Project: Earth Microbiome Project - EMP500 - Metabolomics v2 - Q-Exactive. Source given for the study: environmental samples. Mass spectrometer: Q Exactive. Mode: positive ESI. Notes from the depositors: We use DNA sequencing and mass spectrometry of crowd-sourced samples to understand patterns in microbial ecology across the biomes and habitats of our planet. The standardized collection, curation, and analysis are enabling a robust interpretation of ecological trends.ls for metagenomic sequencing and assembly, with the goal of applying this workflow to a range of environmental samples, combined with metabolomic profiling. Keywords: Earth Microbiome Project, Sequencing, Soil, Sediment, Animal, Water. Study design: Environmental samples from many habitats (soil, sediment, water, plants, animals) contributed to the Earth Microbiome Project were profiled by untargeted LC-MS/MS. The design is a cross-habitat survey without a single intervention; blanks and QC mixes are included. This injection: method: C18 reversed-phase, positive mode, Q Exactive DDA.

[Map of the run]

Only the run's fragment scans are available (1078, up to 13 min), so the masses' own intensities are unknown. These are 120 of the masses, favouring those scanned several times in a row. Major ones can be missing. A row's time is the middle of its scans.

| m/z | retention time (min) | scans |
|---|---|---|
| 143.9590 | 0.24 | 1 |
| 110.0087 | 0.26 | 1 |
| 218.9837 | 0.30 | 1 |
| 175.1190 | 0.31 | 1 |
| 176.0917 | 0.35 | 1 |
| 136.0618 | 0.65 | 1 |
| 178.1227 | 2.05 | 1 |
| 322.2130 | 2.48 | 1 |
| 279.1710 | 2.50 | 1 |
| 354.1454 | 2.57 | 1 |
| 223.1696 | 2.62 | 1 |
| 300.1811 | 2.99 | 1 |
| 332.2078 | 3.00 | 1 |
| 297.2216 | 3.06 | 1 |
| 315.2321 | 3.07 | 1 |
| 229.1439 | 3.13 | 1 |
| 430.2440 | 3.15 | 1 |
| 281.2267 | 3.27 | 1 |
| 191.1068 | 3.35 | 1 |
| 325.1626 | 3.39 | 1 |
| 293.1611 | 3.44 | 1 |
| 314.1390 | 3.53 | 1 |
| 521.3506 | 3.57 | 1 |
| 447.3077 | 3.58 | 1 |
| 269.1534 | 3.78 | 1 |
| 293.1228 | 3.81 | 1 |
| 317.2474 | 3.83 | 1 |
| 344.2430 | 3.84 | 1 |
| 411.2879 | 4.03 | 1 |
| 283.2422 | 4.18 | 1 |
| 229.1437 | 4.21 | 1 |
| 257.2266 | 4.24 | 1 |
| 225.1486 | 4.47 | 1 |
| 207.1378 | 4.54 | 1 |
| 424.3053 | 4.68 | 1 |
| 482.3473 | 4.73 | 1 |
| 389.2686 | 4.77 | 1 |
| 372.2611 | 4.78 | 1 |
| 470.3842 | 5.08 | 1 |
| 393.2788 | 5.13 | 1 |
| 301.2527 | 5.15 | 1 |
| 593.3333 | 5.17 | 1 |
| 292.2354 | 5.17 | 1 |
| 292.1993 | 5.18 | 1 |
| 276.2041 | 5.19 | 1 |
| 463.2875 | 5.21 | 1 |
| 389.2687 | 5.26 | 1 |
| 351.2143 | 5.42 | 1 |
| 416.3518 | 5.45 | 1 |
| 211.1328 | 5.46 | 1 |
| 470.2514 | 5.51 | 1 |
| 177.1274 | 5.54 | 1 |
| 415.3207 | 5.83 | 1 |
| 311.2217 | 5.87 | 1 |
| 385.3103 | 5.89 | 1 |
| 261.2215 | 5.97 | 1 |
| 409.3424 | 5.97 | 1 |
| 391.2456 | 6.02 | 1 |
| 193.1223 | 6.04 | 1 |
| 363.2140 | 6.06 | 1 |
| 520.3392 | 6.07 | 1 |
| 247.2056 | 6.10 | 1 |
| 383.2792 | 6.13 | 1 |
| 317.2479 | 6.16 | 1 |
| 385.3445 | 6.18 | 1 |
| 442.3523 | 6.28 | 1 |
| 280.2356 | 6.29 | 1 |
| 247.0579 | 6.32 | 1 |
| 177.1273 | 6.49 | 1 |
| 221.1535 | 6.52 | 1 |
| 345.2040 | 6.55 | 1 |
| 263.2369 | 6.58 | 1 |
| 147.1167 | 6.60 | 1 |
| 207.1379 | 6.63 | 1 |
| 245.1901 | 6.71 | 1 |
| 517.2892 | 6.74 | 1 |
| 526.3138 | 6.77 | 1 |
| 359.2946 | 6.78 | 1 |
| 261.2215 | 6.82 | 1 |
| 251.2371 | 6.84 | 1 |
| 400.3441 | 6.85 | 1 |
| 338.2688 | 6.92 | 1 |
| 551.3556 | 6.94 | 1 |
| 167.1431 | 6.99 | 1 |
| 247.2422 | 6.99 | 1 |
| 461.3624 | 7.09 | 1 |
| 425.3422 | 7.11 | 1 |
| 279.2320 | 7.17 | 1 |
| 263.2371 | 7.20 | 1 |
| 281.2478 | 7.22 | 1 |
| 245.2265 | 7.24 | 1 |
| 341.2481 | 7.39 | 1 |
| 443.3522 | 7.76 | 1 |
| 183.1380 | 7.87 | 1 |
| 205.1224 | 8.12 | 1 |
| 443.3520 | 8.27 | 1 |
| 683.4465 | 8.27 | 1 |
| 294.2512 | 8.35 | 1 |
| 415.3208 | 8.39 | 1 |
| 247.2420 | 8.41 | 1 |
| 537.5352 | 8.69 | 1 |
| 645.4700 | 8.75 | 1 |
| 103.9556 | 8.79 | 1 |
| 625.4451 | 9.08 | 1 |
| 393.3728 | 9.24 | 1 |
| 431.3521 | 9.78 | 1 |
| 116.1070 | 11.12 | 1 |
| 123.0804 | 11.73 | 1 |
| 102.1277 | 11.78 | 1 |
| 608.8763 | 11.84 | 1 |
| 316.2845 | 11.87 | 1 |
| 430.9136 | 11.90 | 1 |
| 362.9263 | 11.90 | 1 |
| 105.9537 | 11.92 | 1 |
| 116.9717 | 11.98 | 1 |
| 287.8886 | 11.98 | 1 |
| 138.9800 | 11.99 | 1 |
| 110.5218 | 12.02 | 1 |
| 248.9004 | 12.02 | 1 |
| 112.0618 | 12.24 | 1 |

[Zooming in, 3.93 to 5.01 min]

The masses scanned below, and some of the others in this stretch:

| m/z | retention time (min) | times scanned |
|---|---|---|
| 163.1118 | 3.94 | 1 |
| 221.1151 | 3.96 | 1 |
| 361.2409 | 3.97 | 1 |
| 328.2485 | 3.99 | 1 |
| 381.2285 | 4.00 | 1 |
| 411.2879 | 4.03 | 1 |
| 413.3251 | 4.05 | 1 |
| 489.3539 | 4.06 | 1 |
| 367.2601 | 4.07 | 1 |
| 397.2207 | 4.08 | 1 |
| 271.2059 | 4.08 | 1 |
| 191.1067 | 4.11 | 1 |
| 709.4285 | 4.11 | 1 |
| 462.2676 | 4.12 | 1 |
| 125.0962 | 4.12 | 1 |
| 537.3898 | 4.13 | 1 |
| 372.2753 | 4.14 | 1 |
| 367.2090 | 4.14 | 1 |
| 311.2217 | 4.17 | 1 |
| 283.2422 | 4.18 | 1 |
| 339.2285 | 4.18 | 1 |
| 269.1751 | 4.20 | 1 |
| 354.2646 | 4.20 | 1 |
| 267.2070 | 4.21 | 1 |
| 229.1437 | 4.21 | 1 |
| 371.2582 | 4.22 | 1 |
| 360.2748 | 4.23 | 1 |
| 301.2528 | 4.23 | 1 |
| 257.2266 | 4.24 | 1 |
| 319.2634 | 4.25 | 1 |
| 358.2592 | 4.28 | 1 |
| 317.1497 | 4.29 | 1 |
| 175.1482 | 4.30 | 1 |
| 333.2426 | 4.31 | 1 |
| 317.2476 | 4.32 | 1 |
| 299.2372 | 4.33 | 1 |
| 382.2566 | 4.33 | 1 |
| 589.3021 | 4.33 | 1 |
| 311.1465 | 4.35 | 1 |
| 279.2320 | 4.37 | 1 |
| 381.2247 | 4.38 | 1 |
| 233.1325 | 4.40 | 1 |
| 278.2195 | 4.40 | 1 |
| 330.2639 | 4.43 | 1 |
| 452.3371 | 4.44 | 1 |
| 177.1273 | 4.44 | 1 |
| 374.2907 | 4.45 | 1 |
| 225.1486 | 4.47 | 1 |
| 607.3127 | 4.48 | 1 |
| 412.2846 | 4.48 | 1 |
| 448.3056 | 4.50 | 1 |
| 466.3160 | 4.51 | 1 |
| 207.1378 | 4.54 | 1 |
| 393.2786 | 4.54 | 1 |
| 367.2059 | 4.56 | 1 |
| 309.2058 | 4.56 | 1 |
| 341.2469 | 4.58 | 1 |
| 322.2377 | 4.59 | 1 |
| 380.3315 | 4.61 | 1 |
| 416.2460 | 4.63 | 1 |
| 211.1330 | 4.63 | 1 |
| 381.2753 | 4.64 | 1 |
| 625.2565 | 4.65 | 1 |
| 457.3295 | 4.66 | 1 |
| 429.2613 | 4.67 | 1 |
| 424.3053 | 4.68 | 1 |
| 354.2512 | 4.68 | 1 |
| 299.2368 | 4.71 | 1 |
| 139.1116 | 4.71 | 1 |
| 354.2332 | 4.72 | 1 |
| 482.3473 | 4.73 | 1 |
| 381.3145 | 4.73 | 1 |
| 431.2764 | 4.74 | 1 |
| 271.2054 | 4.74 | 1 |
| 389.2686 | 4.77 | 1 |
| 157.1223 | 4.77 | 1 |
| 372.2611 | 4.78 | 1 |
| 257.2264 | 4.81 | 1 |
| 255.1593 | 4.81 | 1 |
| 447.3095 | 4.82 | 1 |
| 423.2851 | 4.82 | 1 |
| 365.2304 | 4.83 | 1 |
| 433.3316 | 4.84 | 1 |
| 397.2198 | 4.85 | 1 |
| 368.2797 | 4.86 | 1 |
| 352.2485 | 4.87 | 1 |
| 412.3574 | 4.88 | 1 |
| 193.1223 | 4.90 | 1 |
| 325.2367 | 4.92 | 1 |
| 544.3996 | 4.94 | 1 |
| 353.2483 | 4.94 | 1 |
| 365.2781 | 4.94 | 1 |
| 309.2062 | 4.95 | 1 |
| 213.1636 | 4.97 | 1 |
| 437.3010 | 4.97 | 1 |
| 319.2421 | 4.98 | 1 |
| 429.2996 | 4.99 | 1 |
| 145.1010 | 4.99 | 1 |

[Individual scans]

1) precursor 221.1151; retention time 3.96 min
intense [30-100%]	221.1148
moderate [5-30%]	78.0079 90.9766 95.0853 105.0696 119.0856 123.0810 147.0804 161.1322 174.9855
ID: By mass alone: 161.1322 C12H17+, 105.0696 C8H9+, 95.0853 C7H11+. No confident formula. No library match.

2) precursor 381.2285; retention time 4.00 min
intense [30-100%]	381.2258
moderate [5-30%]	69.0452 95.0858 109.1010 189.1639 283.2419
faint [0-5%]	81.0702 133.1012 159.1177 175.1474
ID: Best ion formula, uncertain: C21H33O6+. A better scan would help confirm this. (p = 0.56).
Peak formulas, by exact mass:
m/z 381.2258 C21H33O6+ (precursor)
m/z 189.1639 C14H21+
m/z 175.1474 C13H19+
m/z 159.1177 C12H15+
m/z 109.1010 C8H13+
m/z 95.0858 C7H11+
m/z 81.0702 C6H9+

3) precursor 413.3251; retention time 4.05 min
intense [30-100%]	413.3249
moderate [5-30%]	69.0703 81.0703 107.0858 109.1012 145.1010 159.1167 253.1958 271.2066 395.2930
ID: By mass alone: 159.1167 C12H15+, 145.1010 C11H13+, 109.1012 C8H13+, 107.0858 C8H11+, 81.0703 C6H9+, 69.0703 C5H9+. No confident formula. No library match.

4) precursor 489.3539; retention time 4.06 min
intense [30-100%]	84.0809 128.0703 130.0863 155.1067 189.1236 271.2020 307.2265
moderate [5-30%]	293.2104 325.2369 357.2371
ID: By mass alone: 155.1067 C9H15O2+, 130.0863 C6H12NO2+, 128.0703 C6H10NO2+, 84.0809 C5H10N+. Candidate ion formulas, none certain: C25H49N2O7+ 0.18. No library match.

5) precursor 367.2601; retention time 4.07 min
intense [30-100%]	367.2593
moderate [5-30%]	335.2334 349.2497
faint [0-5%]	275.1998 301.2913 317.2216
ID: Best ion formula, uncertain: C20H35N2O4+. (p = 0.62).
Candidates for C20H34N2O4 [M+H]+, with the chance of each:
CCCCCCC1CCC2(NC(=O)NC2=O)C1CCCCCCC(=O)O (0.23)
something else (0.77)
Peak formulas, by exact mass:
m/z 367.2593 C20H35N2O4+ (precursor)
m/z 349.2497 C20H33N2O3+
m/z 335.2334 C19H31N2O3+
m/z 317.2216 C19H29N2O2+
m/z 275.1998 C18H27O2+

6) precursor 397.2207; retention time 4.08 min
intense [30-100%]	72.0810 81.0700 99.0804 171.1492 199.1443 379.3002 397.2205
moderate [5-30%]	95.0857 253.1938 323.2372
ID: By mass alone: 171.1492 C9H19N2O+, 99.0804 C6H11O+, 95.0857 C7H11+, 81.0700 C6H9+, 72.0810 C4H10N+. No confident formula. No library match.

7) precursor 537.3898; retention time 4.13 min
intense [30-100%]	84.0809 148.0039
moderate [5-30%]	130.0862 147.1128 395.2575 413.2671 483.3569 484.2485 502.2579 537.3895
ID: C30H53N2O6+; most likely C30H52N2O6 as [M+H]+. No structure assigned. (p = 0.92). Likely class: Steroids and steroid derivatives.
Peak formulas, by exact mass:
m/z 537.3895 C30H53N2O6+ (precursor)
m/z 483.3569 C30H47N2O3+
m/z 147.1128 C6H15N2O2+
m/z 130.0862 C6H12NO2+
m/z 84.0809 C5H10N+

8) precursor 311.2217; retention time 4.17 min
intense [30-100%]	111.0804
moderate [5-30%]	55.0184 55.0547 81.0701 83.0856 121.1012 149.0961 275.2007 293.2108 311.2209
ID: Ion formula C18H31O4+; adduct and structure open. (p = 0.99).
Peak formulas, by exact mass:
m/z 311.2209 C18H31O4+ (precursor)
m/z 293.2108 C18H29O3+
m/z 275.2007 C18H27O2+
m/z 149.0961 C10H13O+
m/z 111.0804 C7H11O+
m/z 83.0856 C6H11+
m/z 81.0701 C6H9+
m/z 55.0547 C4H7+
m/z 55.0184 C3H3O+

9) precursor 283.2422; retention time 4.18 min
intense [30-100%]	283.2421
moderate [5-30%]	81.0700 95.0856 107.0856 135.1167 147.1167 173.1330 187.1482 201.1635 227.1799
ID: The ion is best explained as C21H31+.
Peak formulas, by exact mass:
m/z 283.2421 C21H31+ (precursor)
m/z 227.1799 C17H23+
m/z 201.1635 C15H21+
m/z 187.1482 C14H19+
m/z 173.1330 C13H17+
m/z 147.1167 C11H15+
m/z 107.0856 C8H11+
m/z 95.0856 C7H11+
m/z 81.0700 C6H9+

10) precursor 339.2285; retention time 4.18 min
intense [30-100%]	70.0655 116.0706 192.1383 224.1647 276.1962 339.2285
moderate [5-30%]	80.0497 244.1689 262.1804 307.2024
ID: C18H31N2O4+; most likely C18H30N2O4 as [M+H]+. No structure assigned. A better scan would help confirm this. (p = 0.71).
Peak formulas, by exact mass:
m/z 339.2285 C18H31N2O4+ (precursor)
m/z 307.2024 C17H27N2O3+
m/z 276.1962 C17H26NO2+
m/z 262.1804 C16H24NO2+
m/z 244.1689 C16H22NO+
m/z 224.1647 C13H22NO2+
m/z 192.1383 C12H18NO+
m/z 116.0706 C5H10NO2+
m/z 80.0497 C5H6N+
m/z 70.0655 C4H8N+

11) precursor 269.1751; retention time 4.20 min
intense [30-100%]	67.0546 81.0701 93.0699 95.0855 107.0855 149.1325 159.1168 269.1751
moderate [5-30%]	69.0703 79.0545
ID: Ion formula C15H25O4+; adduct and structure open. (p = 1.00).
Peak formulas, by exact mass:
m/z 269.1751 C15H25O4+ (precursor)
m/z 159.1168 C12H15+
m/z 149.1325 C11H17+
m/z 107.0855 C8H11+
m/z 95.0855 C7H11+
m/z 93.0699 C7H9+
m/z 81.0701 C6H9+
m/z 79.0545 C6H7+
m/z 69.0703 C5H9+
m/z 67.0546 C5H7+

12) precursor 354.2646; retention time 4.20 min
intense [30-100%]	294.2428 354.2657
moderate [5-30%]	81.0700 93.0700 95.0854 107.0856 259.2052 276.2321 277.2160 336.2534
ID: Ion formula C20H36NO4+; adduct and structure open. (p = 1.00).
Peak formulas, by exact mass:
m/z 354.2657 C20H36NO4+ (precursor)
m/z 336.2534 C20H34NO3+
m/z 294.2428 C18H32NO2+
m/z 277.2160 C18H29O2+
m/z 276.2321 C18H30NO+
m/z 259.2052 C18H27O+
m/z 107.0856 C8H11+
m/z 95.0854 C7H11+
m/z 93.0700 C7H9+
m/z 81.0700 C6H9+

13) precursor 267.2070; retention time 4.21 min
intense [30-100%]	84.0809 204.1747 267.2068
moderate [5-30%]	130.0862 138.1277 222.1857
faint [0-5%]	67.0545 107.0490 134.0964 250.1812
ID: [M+H]+ of C15H26N2O2; best candidate, uncertain: 2-amino-6-(2-pentylpyrrol-1-yl)hexanoic acid, CCCCCc1cccn1CCCCC(N)C(=O)O. (p = 0.55). Likely class: Carboxylic acids and derivatives.
Candidates for C15H26N2O2 [M+H]+, with the chance of each:
2-amino-6-(2-pentylpyrrol-1-yl)hexanoic acid, CCCCCc1cccn1CCCCC(N)C(=O)O (0.55)
CCCC=CCC=CC=NCCCCC(N)C(=O)O (in silico) (0.03)
something else (0.42)
Peak formulas, by exact mass:
m/z 267.2068 C15H27N2O2+ (precursor)
m/z 222.1857 C14H24NO+
m/z 204.1747 C14H22N+
m/z 138.1277 C9H16N+
m/z 134.0964 C9H12N+
m/z 130.0862 C6H12NO2+
m/z 107.0490 C7H7O+
m/z 84.0809 C5H10N+
m/z 67.0545 C5H7+

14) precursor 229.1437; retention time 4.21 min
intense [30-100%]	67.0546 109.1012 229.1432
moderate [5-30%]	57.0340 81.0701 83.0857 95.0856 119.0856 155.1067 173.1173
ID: C12H21O4+; most likely C12H20O4 as [M+H]+. No structure assigned. (p = 0.96).
Peak formulas, by exact mass:
m/z 229.1432 C12H21O4+ (precursor)
m/z 173.1173 C9H17O3+
m/z 155.1067 C9H15O2+
m/z 119.0856 C9H11+
m/z 109.1012 C8H13+
m/z 95.0856 C7H11+
m/z 83.0857 C6H11+
m/z 81.0701 C6H9+
m/z 67.0546 C5H7+
m/z 57.0340 C3H5O+

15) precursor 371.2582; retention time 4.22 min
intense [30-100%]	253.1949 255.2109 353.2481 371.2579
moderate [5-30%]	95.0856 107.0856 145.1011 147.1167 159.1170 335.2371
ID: Ion formula C24H35O3+; adduct and structure open. (p = 1.00). Likely class: Steroids and steroid derivatives.
Peak formulas, by exact mass:
m/z 371.2579 C24H35O3+ (precursor)
m/z 353.2481 C24H33O2+
m/z 335.2371 C24H31O+
m/z 255.2109 C19H27+
m/z 253.1949 C19H25+
m/z 159.1170 C12H15+
m/z 147.1167 C11H15+
m/z 145.1011 C11H13+
m/z 107.0856 C8H11+
m/z 95.0856 C7H11+

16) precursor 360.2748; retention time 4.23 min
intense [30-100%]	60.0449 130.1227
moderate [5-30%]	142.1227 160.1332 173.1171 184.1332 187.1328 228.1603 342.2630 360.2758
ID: C19H38NO5+; most likely C19H37NO5 as [M+H]+. No structure assigned. (p = 0.87).
Peak formulas, by exact mass:
m/z 360.2758 C19H38NO5+ (precursor)
m/z 342.2630 C19H36NO4+
m/z 228.1603 C12H22NO3+
m/z 187.1328 C10H19O3+
m/z 184.1332 C10H18NO2+
m/z 173.1171 C9H17O3+
m/z 160.1332 C8H18NO2+
m/z 142.1227 C8H16NO+
m/z 130.1227 C7H16NO+
m/z 60.0449 C2H6NO+

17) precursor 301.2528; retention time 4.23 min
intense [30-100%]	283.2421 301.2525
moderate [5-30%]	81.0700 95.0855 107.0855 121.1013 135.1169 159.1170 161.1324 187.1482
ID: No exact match. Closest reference: Androsterone, CC12CCC3C(CCC4CC(O)CCC43C)C1CCC2=O ([M+H-H2O]+ 273.2213), shifted by +28.0313 (+C2H4). That gives C21H33O+. Treat the relationship as a lead only.
Peak formulas, by exact mass:
m/z 301.2525 C21H33O+ (precursor)
m/z 283.2421 C21H31+
m/z 187.1482 C14H19+
m/z 161.1324 C12H17+
m/z 159.1170 C12H15+
m/z 107.0855 C8H11+
m/z 95.0855 C7H11+
m/z 81.0700 C6H9+

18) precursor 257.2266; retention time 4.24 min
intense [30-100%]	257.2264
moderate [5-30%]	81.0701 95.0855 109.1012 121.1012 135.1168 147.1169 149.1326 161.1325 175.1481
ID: Ion formula C19H29+; adduct and structure open. (p = 1.00). Likely class: Steroids and steroid derivatives.
Peak formulas, by exact mass:
m/z 257.2264 C19H29+ (precursor)
m/z 175.1481 C13H19+
m/z 161.1325 C12H17+
m/z 149.1326 C11H17+
m/z 147.1169 C11H15+
m/z 109.1012 C8H13+
m/z 95.0855 C7H11+
m/z 81.0701 C6H9+

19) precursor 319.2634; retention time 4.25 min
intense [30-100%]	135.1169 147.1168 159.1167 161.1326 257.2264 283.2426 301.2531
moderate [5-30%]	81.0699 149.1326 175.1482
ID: Tentatively 3alpha-hydroxy-5alpha-pregnan-20-one, CC(=O)C1CCC2C3CCC4CC(O)CCC4(C)C3CCC12C or a related isomer (C21H34O2, [M+H]+). (p = 0.52). Likely class: Steroids and steroid derivatives.
Candidates for C21H34O2 [M+H]+, with the chance of each:
3alpha-hydroxy-5alpha-pregnan-20-one, CC(=O)C1CCC2C3CCC4CC(O)CCC4(C)C3CCC12C (0.28)
CC(=O)C1CCC2C3CCC4CC(C)(O)CCC4C3CCC12C (0.06)
CC(=O)C1CCC2C3CCC4(C)CC(O)CCC4C3CCC12C (0.04)
CC=C1CCC2C3CCC4CC(O)CCC4(C)C3C(O)CC12C (0.03)
something else (0.59)
Peak formulas, by exact mass:
m/z 301.2531 C21H33O+
m/z 283.2426 C21H31+
m/z 257.2264 C19H29+
m/z 175.1482 C13H19+
m/z 161.1326 C12H17+
m/z 159.1167 C12H15+
m/z 149.1326 C11H17+
m/z 147.1168 C11H15+
m/z 81.0699 C6H9+

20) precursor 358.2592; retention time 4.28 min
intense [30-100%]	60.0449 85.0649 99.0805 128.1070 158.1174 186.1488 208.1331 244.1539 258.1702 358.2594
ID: Best ion formula, uncertain: C19H36NO5+. (p = 0.53).
Peak formulas, by exact mass:
m/z 358.2594 C19H36NO5+ (precursor)
m/z 258.1702 C13H24NO4+
m/z 244.1539 C12H22NO4+
m/z 186.1488 C10H20NO2+
m/z 158.1174 C8H16NO2+
m/z 128.1070 C7H14NO+
m/z 99.0805 C6H11O+
m/z 85.0649 C5H9O+
m/z 60.0449 C2H6NO+

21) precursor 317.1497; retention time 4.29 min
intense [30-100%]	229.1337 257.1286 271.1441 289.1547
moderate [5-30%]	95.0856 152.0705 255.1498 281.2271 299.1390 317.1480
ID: C17H21N2O4+; most likely C17H20N2O4 as [M+H]+. No structure assigned. (p = 0.84). Likely class: Tetrapyrroles and derivatives.
Candidates for C17H20N2O4 [M+H]+, with the chance of each:
CCC1=C(C)C(=O)NC1=Cc1[nH]c(C=O)c(CCC(=O)O)c1C (in silico) (0.11)
CCC1=C(C)C(=Cc2[nH]c(C=O)c(CCC(=O)O)c2C)NC1=O (in silico) (0.05)
something else (0.84)
Peak formulas, by exact mass:
m/z 317.1480 C17H21N2O4+ (precursor)
m/z 299.1390 C17H19N2O3+
m/z 289.1547 C16H21N2O3+
m/z 271.1441 C16H19N2O2+
m/z 257.1286 C15H17N2O2+
m/z 255.1498 C16H19N2O+
m/z 229.1337 C14H17N2O+
m/z 152.0705 C8H10NO2+
m/z 95.0856 C7H11+

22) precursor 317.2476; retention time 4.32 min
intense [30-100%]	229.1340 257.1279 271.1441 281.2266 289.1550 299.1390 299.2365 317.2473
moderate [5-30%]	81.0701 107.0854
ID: C21H33O2+; most likely C21H32O2 as [M+H]+. No structure assigned. (p = 0.76).
Candidates for C21H32O2 [M+H]+, with the chance of each:
5beta-pregnan-3,20-dione, CC(=O)C1CCC2C3CCC4CC(=O)CCC4(C)C3CCC12C (0.13)
something else (0.87)
Peak formulas, by exact mass:
m/z 317.2473 C21H33O2+ (precursor)
m/z 299.2365 C21H31O+
m/z 281.2266 C21H29+
m/z 107.0854 C8H11+
m/z 81.0701 C6H9+

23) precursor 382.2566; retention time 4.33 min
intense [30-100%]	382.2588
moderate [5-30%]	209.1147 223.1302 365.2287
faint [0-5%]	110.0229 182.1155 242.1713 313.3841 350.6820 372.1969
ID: No confident formula. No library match.

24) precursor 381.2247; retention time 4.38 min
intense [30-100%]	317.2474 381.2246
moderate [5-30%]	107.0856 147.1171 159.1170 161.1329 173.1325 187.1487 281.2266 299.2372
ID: Best ion formula, uncertain: C19H34NaO6+. Another ion of the same compound would help confirm this.

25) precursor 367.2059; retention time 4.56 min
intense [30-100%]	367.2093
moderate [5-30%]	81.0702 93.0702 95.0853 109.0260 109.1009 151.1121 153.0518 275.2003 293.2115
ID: By mass alone: 151.1121 C10H15O+, 109.1009 C8H13+, 95.0853 C7H11+, 93.0702 C7H9+, 81.0702 C6H9+. No confident formula. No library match.

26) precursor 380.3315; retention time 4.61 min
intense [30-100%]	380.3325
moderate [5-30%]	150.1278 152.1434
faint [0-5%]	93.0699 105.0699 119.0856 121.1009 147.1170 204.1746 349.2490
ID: Candidate ion formulas, none certain: C27H42N+ 0.82. Assuming C27H42N+: peaks explained: 204.1746 C14H22N+, 152.1434 C10H18N+, 150.1278 C10H16N+, 147.1170 C11H15+, 119.0856 C9H11+, 105.0699 C8H9+, 93.0699 C7H9+. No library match.

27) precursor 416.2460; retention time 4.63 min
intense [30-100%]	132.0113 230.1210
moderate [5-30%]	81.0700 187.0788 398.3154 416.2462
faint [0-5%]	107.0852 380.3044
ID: Candidate ion formulas, none certain: C21H38NO5S+ 0.63. Top candidate: [M+H]+ of C21H37NO5S. Assuming C21H38NO5S+: peaks explained: 230.1210 C11H20NO2S+, 187.0788 C9H15O2S+, 132.0113 C4H6NO2S+, 107.0852 C8H11+, 81.0700 C6H9+. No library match.

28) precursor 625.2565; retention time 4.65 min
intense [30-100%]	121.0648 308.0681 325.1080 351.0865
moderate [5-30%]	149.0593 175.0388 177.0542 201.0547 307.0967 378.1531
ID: [M+H]+ of C36H36N2O8; probably Grossamide or its isomer, COc1cc(C2Oc3c(OC)cc(C=CC(=O)NCCc4ccc(O)cc4)cc3C2C(=O)NCCc2ccc(O)cc2)ccc1O or a near isomer. (p = 0.84). Likely class: 2-arylbenzofuran flavonoids.
Candidates for C36H36N2O8 [M+H]+, with the chance of each:
Grossamide or its isomer, COc1cc(C2Oc3c(OC)cc(C=CC(=O)NCCc4ccc(O)cc4)cc3C2C(=O)NCCc2ccc(O)cc2)ccc1O (0.36)
COc1cc(C=C(C(=O)NCCc2ccc(O)cc2)C(=Cc2ccc(O)c(OC)c2)C(=O)NCCc2ccc(O)cc2)ccc1O (0.05)
COc1cc(O)cc(C2Oc3c(OC)cc(C=CC(=O)NCCc4ccc(O)cc4)cc3C2C(=O)NCCc2ccc(O)cc2)c1 (0.03)
something else (0.56)
Peak formulas, by exact mass:
m/z 351.0865 C20H15O6+
m/z 325.1080 C19H17O5+
m/z 308.0681 C18H12O5+•
m/z 307.0967 C19H15O4+
m/z 201.0547 C12H9O3+
m/z 177.0542 C10H9O3+
m/z 175.0388 C10H7O3+
m/z 149.0593 C9H9O2+
m/z 121.0648 C8H9O+

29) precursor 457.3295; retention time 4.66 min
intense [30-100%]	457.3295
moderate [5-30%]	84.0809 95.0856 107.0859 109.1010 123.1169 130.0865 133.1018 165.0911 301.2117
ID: By mass alone: 165.0911 C10H13O2+, 130.0865 C6H12NO2+, 123.1169 C9H15+, 109.1010 C8H13+, 107.0859 C8H11+, 95.0856 C7H11+, 84.0809 C5H10N+. No confident formula. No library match.

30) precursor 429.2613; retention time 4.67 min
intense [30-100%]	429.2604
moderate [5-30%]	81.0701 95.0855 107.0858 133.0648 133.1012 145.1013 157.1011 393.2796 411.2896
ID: C24H38NaO5+; most likely C24H38O5 as [M+Na]+. No structure assigned. (p = 0.80).
Candidates for C24H38O5 [M+Na]+, with the chance of each:
3-alpha-7-beta-12-keto, CC(CCC(=O)O)C1CCC2C3C(O)CC4CC(O)CCC4(C)C3CC(=O)C12C (0.14)
something else (0.86)
Peak formulas, by exact mass:
m/z 429.2604 C24H38NaO5+ (precursor)
m/z 157.1011 C12H13+
m/z 145.1013 C11H13+
m/z 133.0648 C9H9O+
m/z 107.0858 C8H11+
m/z 95.0855 C7H11+
m/z 81.0701 C6H9+

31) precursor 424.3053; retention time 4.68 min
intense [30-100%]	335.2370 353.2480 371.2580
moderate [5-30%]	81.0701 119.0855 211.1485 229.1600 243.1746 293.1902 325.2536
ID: Comes out with scan 30, and the two masses fit one molecule, C24H38O5, as [M+Na]+ there and [M+NH4]+ here. [M+NH4]+ of C24H38O5; probably 3-Dehydrocholic acid, CC(CCC(=O)O)C1CCC2C3C(O)CC4CC(=O)CCC4(C)C3CC(O)C12C or a near isomer. (p = 0.81). Likely class: Steroids and steroid derivatives.
Candidates for C24H38O5 [M+NH4]+, with the chance of each:
3-Dehydrocholic acid, CC(CCC(=O)O)C1CCC2C3C(O)CC4CC(=O)CCC4(C)C3CC(O)C12C (0.36)
something else (0.64)
Peak formulas, by exact mass:
m/z 371.2580 C24H35O3+
m/z 353.2480 C24H33O2+
m/z 335.2370 C24H31O+
m/z 325.2536 C23H33O+
m/z 293.1902 C21H25O+
m/z 211.1485 C16H19+
m/z 119.0855 C9H11+
m/z 81.0701 C6H9+

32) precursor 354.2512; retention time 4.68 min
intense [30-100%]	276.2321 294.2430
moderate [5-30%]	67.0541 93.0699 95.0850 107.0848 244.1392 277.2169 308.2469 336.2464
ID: Best ion formula, uncertain: C24H33O2+. What was isolated is the M+1 isotope of that ion.

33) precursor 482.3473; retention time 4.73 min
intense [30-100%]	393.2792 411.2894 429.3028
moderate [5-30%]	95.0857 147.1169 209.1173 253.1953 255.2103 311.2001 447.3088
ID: C27H48NO6+; most likely C27H44O6 as [M+NH4]+. No structure assigned. (p = 0.89). Likely class: Steroids and steroid derivatives.
Peak formulas, by exact mass:
m/z 411.2894 C27H39O3+
m/z 393.2792 C27H37O2+
m/z 255.2103 C19H27+
m/z 253.1953 C19H25+
m/z 209.1173 C12H17O3+
m/z 147.1169 C11H15+
m/z 95.0857 C7H11+

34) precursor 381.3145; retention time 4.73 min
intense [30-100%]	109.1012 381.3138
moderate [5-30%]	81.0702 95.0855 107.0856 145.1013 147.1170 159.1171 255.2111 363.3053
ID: Best ion formula, uncertain: C27H41O+. A better scan would help confirm this. (p = 0.88).
Candidates, with the chance of each:
Calcitriol, C=C1C(=CC=C2CCCC3(C)C2CCC3C(C)CCCC(C)(C)O)CC(O)CC1O as [M+H-2H2O]+ (0.27)
CC(C=CC1CC1C)C1CCC2C3=CC=C4CC(O)CCC4(C)C3CCC21C as [M+H]+ (0.07)
Secalciferol, C=C1CCC(O)CC1=CC=C1CCCC2(C)C1CCC2C(C)CCC(O)C(C)(C)O as [M+H-2H2O]+ (0.05)
CC(CCCC(C)(C)O)C1CCC2C3=CC=C4CC(O)CC(O)C4(C)C3CCC21C as [M+H-2H2O]+ (0.04)
something else (0.57)
Peak formulas, by exact mass:
m/z 381.3138 C27H41O+ (precursor)
m/z 363.3053 C27H39+
m/z 255.2111 C19H27+
m/z 159.1171 C12H15+
m/z 147.1170 C11H15+
m/z 145.1013 C11H13+
m/z 109.1012 C8H13+
m/z 107.0856 C8H11+
m/z 95.0855 C7H11+
m/z 81.0702 C6H9+

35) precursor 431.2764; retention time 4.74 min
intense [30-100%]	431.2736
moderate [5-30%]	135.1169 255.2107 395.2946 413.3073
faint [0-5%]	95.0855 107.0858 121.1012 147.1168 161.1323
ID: By mass alone: 161.1323 C12H17+, 147.1168 C11H15+, 107.0858 C8H11+, 95.0855 C7H11+. No confident formula. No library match.

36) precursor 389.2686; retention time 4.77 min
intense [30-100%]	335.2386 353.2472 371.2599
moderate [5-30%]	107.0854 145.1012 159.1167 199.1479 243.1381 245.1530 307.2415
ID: Likely 3-alpha-7-beta-12-keto, CC(CCC(=O)O)C1CCC2C3C(O)CC4CC(O)CCC4(C)C3CC(=O)C12C (C24H38O5, [M+H-H2O]+). (p = 0.71). Likely class: Steroids and steroid derivatives.
Candidates, with the chance of each:
3-alpha-7-beta-12-keto, CC(CCC(=O)O)C1CCC2C3C(O)CC4CC(O)CCC4(C)C3CC(=O)C12C as [M+H-H2O]+ (0.71)
9(11),(5beta)-Cholenic acid-3alpha-ol-12-one, CC(CCC(=O)O)C1CCC2C3CCC4CC(O)CCC4(C)C3=CC(=O)C12C as [M+H]+ (0.18)
something else (0.11)
Peak formulas, by exact mass:
m/z 353.2472 C24H33O2+
m/z 307.2415 C23H31+
m/z 245.1530 C16H21O2+
m/z 243.1381 C16H19O2+
m/z 199.1479 C15H19+
m/z 159.1167 C12H15+
m/z 145.1012 C11H13+
m/z 107.0854 C8H11+

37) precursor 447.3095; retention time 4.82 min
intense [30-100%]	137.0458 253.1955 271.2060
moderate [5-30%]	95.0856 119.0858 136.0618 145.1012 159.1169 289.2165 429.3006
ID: C27H43O5+; most likely C27H42O5 as [M+H]+. No structure assigned. (p = 0.84).
Peak formulas, by exact mass:
m/z 429.3006 C27H41O4+
m/z 289.2165 C19H29O2+
m/z 271.2060 C19H27O+
m/z 253.1955 C19H25+
m/z 159.1169 C12H15+
m/z 145.1012 C11H13+
m/z 119.0858 C9H11+
m/z 95.0856 C7H11+

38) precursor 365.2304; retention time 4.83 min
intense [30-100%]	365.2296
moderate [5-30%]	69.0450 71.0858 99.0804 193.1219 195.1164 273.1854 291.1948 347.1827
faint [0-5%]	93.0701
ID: By mass alone: 99.0804 C6H11O+, 93.0701 C7H9+, 71.0858 C5H11+, 69.0450 C3H5N2+. No confident formula. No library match.

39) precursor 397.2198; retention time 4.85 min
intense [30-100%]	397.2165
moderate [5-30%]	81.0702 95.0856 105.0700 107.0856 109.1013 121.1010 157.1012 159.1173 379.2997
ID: By mass alone: 159.1173 C12H15+, 157.1012 C12H13+, 109.1013 C8H13+, 107.0856 C8H11+, 105.0700 C8H9+, 95.0856 C7H11+, 81.0702 C6H9+. No confident formula. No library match.

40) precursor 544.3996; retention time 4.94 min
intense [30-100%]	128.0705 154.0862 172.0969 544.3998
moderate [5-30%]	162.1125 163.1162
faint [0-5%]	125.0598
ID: Candidate ion formulas, none certain: C33H54NO5+ 0.88. Assuming C33H54NO5+: fragment formulas: 172.0969 C8H14NO3+, 162.1125 C7H16NO3+, 154.0862 C8H12NO2+, 125.0598 C7H9O2+. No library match.

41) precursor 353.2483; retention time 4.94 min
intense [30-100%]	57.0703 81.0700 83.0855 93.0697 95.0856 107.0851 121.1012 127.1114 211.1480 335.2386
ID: Best ion formula, uncertain: C24H33O2+. (p = 0.78).
Peak formulas, by exact mass:
m/z 211.1480 C16H19+
m/z 127.1114 C8H15O+
m/z 107.0851 C8H11+
m/z 95.0856 C7H11+
m/z 93.0697 C7H9+
m/z 83.0855 C6H11+
m/z 81.0700 C6H9+
m/z 57.0703 C4H9+

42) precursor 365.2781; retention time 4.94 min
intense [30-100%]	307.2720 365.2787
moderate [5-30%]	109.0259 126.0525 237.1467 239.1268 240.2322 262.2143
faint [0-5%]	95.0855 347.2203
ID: [M+Na]+ of C19H38N2O3; probably Lauramidopropyl betaine, CCCCCCCCCCCC(=O)NCCC[N+](C)(C)CC(=O)[O-] or a near isomer. (p = 0.89). Likely class: Carboxylic acids and derivatives.
Peak formulas, by exact mass:
m/z 365.2787 C19H38N2NaO3+ (precursor)
m/z 307.2720 C17H36N2NaO+
m/z 262.2143 C15H29NNaO+
m/z 240.2322 C15H30NO+
m/z 237.1467 C12H22NaO3+
m/z 126.0525 C4H9NNaO2+
m/z 109.0259 C4H6NaO2+
m/z 95.0855 C7H11+

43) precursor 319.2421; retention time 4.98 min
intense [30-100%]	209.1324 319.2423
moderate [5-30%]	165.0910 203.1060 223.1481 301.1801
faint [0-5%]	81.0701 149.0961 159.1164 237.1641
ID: Best ion formula, uncertain: C24H31+. Another ion of the same compound would help confirm this. (p = 0.87).
Peak formulas, by exact mass:
m/z 319.2423 C24H31+ (precursor)
m/z 237.1641 C18H21+
m/z 223.1481 C17H19+
m/z 209.1324 C16H17+
m/z 159.1164 C12H15+
m/z 81.0701 C6H9+

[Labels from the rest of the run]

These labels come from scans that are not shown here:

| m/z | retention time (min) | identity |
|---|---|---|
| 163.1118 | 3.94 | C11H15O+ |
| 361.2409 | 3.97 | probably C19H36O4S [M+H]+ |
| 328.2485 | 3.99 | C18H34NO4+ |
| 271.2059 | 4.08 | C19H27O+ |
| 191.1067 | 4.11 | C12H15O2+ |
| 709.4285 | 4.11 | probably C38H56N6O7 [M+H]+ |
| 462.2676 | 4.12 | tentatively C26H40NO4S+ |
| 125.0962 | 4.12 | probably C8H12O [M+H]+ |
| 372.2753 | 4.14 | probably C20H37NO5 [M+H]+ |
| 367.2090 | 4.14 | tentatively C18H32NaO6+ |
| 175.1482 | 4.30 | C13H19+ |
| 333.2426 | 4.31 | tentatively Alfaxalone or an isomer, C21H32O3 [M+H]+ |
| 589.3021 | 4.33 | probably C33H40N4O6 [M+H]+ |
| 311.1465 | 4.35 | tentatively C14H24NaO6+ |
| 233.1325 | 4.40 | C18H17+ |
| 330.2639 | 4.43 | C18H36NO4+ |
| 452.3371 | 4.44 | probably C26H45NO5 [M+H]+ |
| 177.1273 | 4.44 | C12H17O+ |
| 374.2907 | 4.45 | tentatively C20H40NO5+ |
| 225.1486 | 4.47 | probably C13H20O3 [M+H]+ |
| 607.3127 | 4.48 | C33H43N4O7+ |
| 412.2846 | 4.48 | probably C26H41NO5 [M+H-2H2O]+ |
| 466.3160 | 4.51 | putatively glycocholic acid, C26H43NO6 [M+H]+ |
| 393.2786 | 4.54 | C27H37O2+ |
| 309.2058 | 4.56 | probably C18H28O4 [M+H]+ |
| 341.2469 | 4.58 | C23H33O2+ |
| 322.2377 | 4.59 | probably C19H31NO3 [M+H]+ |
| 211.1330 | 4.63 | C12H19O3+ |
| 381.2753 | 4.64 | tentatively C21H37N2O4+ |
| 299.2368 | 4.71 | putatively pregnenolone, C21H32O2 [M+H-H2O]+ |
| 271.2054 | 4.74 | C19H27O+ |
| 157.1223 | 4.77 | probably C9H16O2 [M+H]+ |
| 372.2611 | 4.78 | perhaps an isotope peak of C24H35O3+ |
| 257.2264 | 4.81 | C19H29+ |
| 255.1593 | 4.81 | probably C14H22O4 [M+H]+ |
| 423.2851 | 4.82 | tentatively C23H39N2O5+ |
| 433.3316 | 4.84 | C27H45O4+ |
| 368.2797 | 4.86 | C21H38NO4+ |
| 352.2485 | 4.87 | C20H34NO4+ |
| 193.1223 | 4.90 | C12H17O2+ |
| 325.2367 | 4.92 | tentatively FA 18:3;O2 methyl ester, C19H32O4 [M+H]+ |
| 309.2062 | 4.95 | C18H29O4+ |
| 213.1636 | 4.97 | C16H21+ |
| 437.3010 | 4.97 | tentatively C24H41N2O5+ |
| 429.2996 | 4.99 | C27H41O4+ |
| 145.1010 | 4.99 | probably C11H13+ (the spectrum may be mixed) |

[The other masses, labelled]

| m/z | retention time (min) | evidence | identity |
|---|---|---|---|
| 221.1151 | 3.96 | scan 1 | unknown |
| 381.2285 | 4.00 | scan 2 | tentatively C21H33O6+ |
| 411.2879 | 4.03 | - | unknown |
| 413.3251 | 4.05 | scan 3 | unknown |
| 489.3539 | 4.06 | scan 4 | unknown |
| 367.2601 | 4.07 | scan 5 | tentatively C20H35N2O4+ |
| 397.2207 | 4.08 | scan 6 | unknown |
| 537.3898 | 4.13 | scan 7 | probably C30H52N2O6 [M+H]+ |
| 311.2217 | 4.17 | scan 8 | C18H31O4+ |
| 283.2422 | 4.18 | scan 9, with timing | probably [M+H-2H2O]+ of the molecule that gives 319.2634 (tentatively 3alpha-hydroxy-5alpha-pregnan-20-one or an isomer) |
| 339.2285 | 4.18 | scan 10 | probably C18H30N2O4 [M+H]+ |
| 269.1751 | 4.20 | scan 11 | C15H25O4+ |
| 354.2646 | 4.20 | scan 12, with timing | probably [M+H-H2O]+ of the molecule that gives 372.2753 (C20H37NO5) |
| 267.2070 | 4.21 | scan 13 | tentatively 2-amino-6-(2-pentylpyrrol-1-yl)hexanoic acid, C15H26N2O2 [M+H]+ |
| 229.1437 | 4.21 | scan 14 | probably C12H20O4 [M+H]+ |
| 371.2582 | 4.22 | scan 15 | C24H35O3+ |
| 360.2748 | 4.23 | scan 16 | probably C19H37NO5 [M+H]+ |
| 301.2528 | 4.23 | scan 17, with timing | probably [M+H-H2O]+ of the molecule that gives 319.2634 (tentatively 3alpha-hydroxy-5alpha-pregnan-20-one or an isomer) |
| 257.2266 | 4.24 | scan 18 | C19H29+ |
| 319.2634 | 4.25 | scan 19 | tentatively 3alpha-hydroxy-5alpha-pregnan-20-one or an isomer, C21H34O2 [M+H]+ |
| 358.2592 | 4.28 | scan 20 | tentatively C19H36NO5+ |
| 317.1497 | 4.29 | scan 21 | probably C17H20N2O4 [M+H]+ |
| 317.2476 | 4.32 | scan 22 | probably C21H32O2 [M+H]+ |
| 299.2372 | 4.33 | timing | probably [M+H-H2O]+ of the molecule that gives 317.2476 (C21H32O2) |
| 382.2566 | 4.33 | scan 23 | unknown |
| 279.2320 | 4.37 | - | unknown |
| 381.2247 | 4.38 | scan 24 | tentatively C19H34NaO6+ |
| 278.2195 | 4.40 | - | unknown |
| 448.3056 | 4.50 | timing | probably [M+H-H2O]+ of the molecule that gives 466.3160 (putatively glycocholic acid) |
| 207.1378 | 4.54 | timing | probably [M+H-H2O]+ of the molecule that gives 225.1486 (C13H20O3) |
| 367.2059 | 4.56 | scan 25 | unknown |
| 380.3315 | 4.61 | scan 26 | unknown |
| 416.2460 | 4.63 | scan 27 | unknown |
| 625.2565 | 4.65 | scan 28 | likely Grossamide or its isomer, C36H36N2O8 [M+H]+ |
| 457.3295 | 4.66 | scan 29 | unknown |
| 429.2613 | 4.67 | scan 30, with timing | probably [M+Na]+ of the molecule that gives 424.3053 (likely 3-Dehydrocholic acid or an isomer) |
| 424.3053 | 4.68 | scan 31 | likely 3-Dehydrocholic acid or an isomer, C24H38O5 [M+NH4]+ |
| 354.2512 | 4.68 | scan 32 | perhaps an isotope peak of C24H33O2+ |
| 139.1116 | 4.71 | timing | probably [M+H-H2O]+ of the molecule that gives 157.1223 (C9H16O2) |
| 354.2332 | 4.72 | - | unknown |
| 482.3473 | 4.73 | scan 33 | probably C27H44O6 [M+NH4]+ |
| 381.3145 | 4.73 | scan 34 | tentatively C27H41O+ |
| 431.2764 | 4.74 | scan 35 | unknown |
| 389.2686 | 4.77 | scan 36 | likely 3-alpha-7-beta-12-keto, C24H38O5 [M+H-H2O]+ |
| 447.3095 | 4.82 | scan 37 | probably C27H42O5 [M+H]+ |
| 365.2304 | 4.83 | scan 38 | unknown |
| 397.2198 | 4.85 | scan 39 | unknown |
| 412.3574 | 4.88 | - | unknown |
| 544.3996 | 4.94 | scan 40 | unknown |
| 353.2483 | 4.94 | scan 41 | tentatively C24H33O2+ |
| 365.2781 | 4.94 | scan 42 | likely Lauramidopropyl betaine or an isomer, C19H38N2O3 [M+Na]+, usually a lab contaminant |
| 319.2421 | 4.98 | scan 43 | tentatively C24H31+ |

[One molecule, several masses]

- At 4.14 min, 2 masses probably come from one molecule, C20H37NO5: 372.2753 [M+H]+ and 354.2646 [M+H-H2O]+.
- At 4.25 min, 3 masses probably come from one molecule, tentatively 3alpha-hydroxy-5alpha-pregnan-20-one or an isomer (C21H34O2): 319.2634 [M+H]+, 301.2528 [M+H-H2O]+ and 283.2422 [M+H-2H2O]+.
- At 4.32 min, 2 masses probably come from one molecule, C21H32O2: 317.2476 [M+H]+ and 299.2372 [M+H-H2O]+.
- At 4.47 min, 2 masses probably come from one molecule, C13H20O3: 225.1486 [M+H]+ and 207.1378 [M+H-H2O]+.
- At 4.51 min, 2 masses probably come from one molecule, putatively glycocholic acid (C26H43NO6): 466.3160 [M+H]+ and 448.3056 [M+H-H2O]+.
- At 4.68 min, 2 masses probably come from one molecule, likely 3-Dehydrocholic acid or an isomer (C24H38O5): 424.3053 [M+NH4]+ and 429.2613 [M+Na]+.
- At 4.77 min, 2 masses probably come from one molecule, C9H16O2: 157.1223 [M+H]+ and 139.1116 [M+H-H2O]+.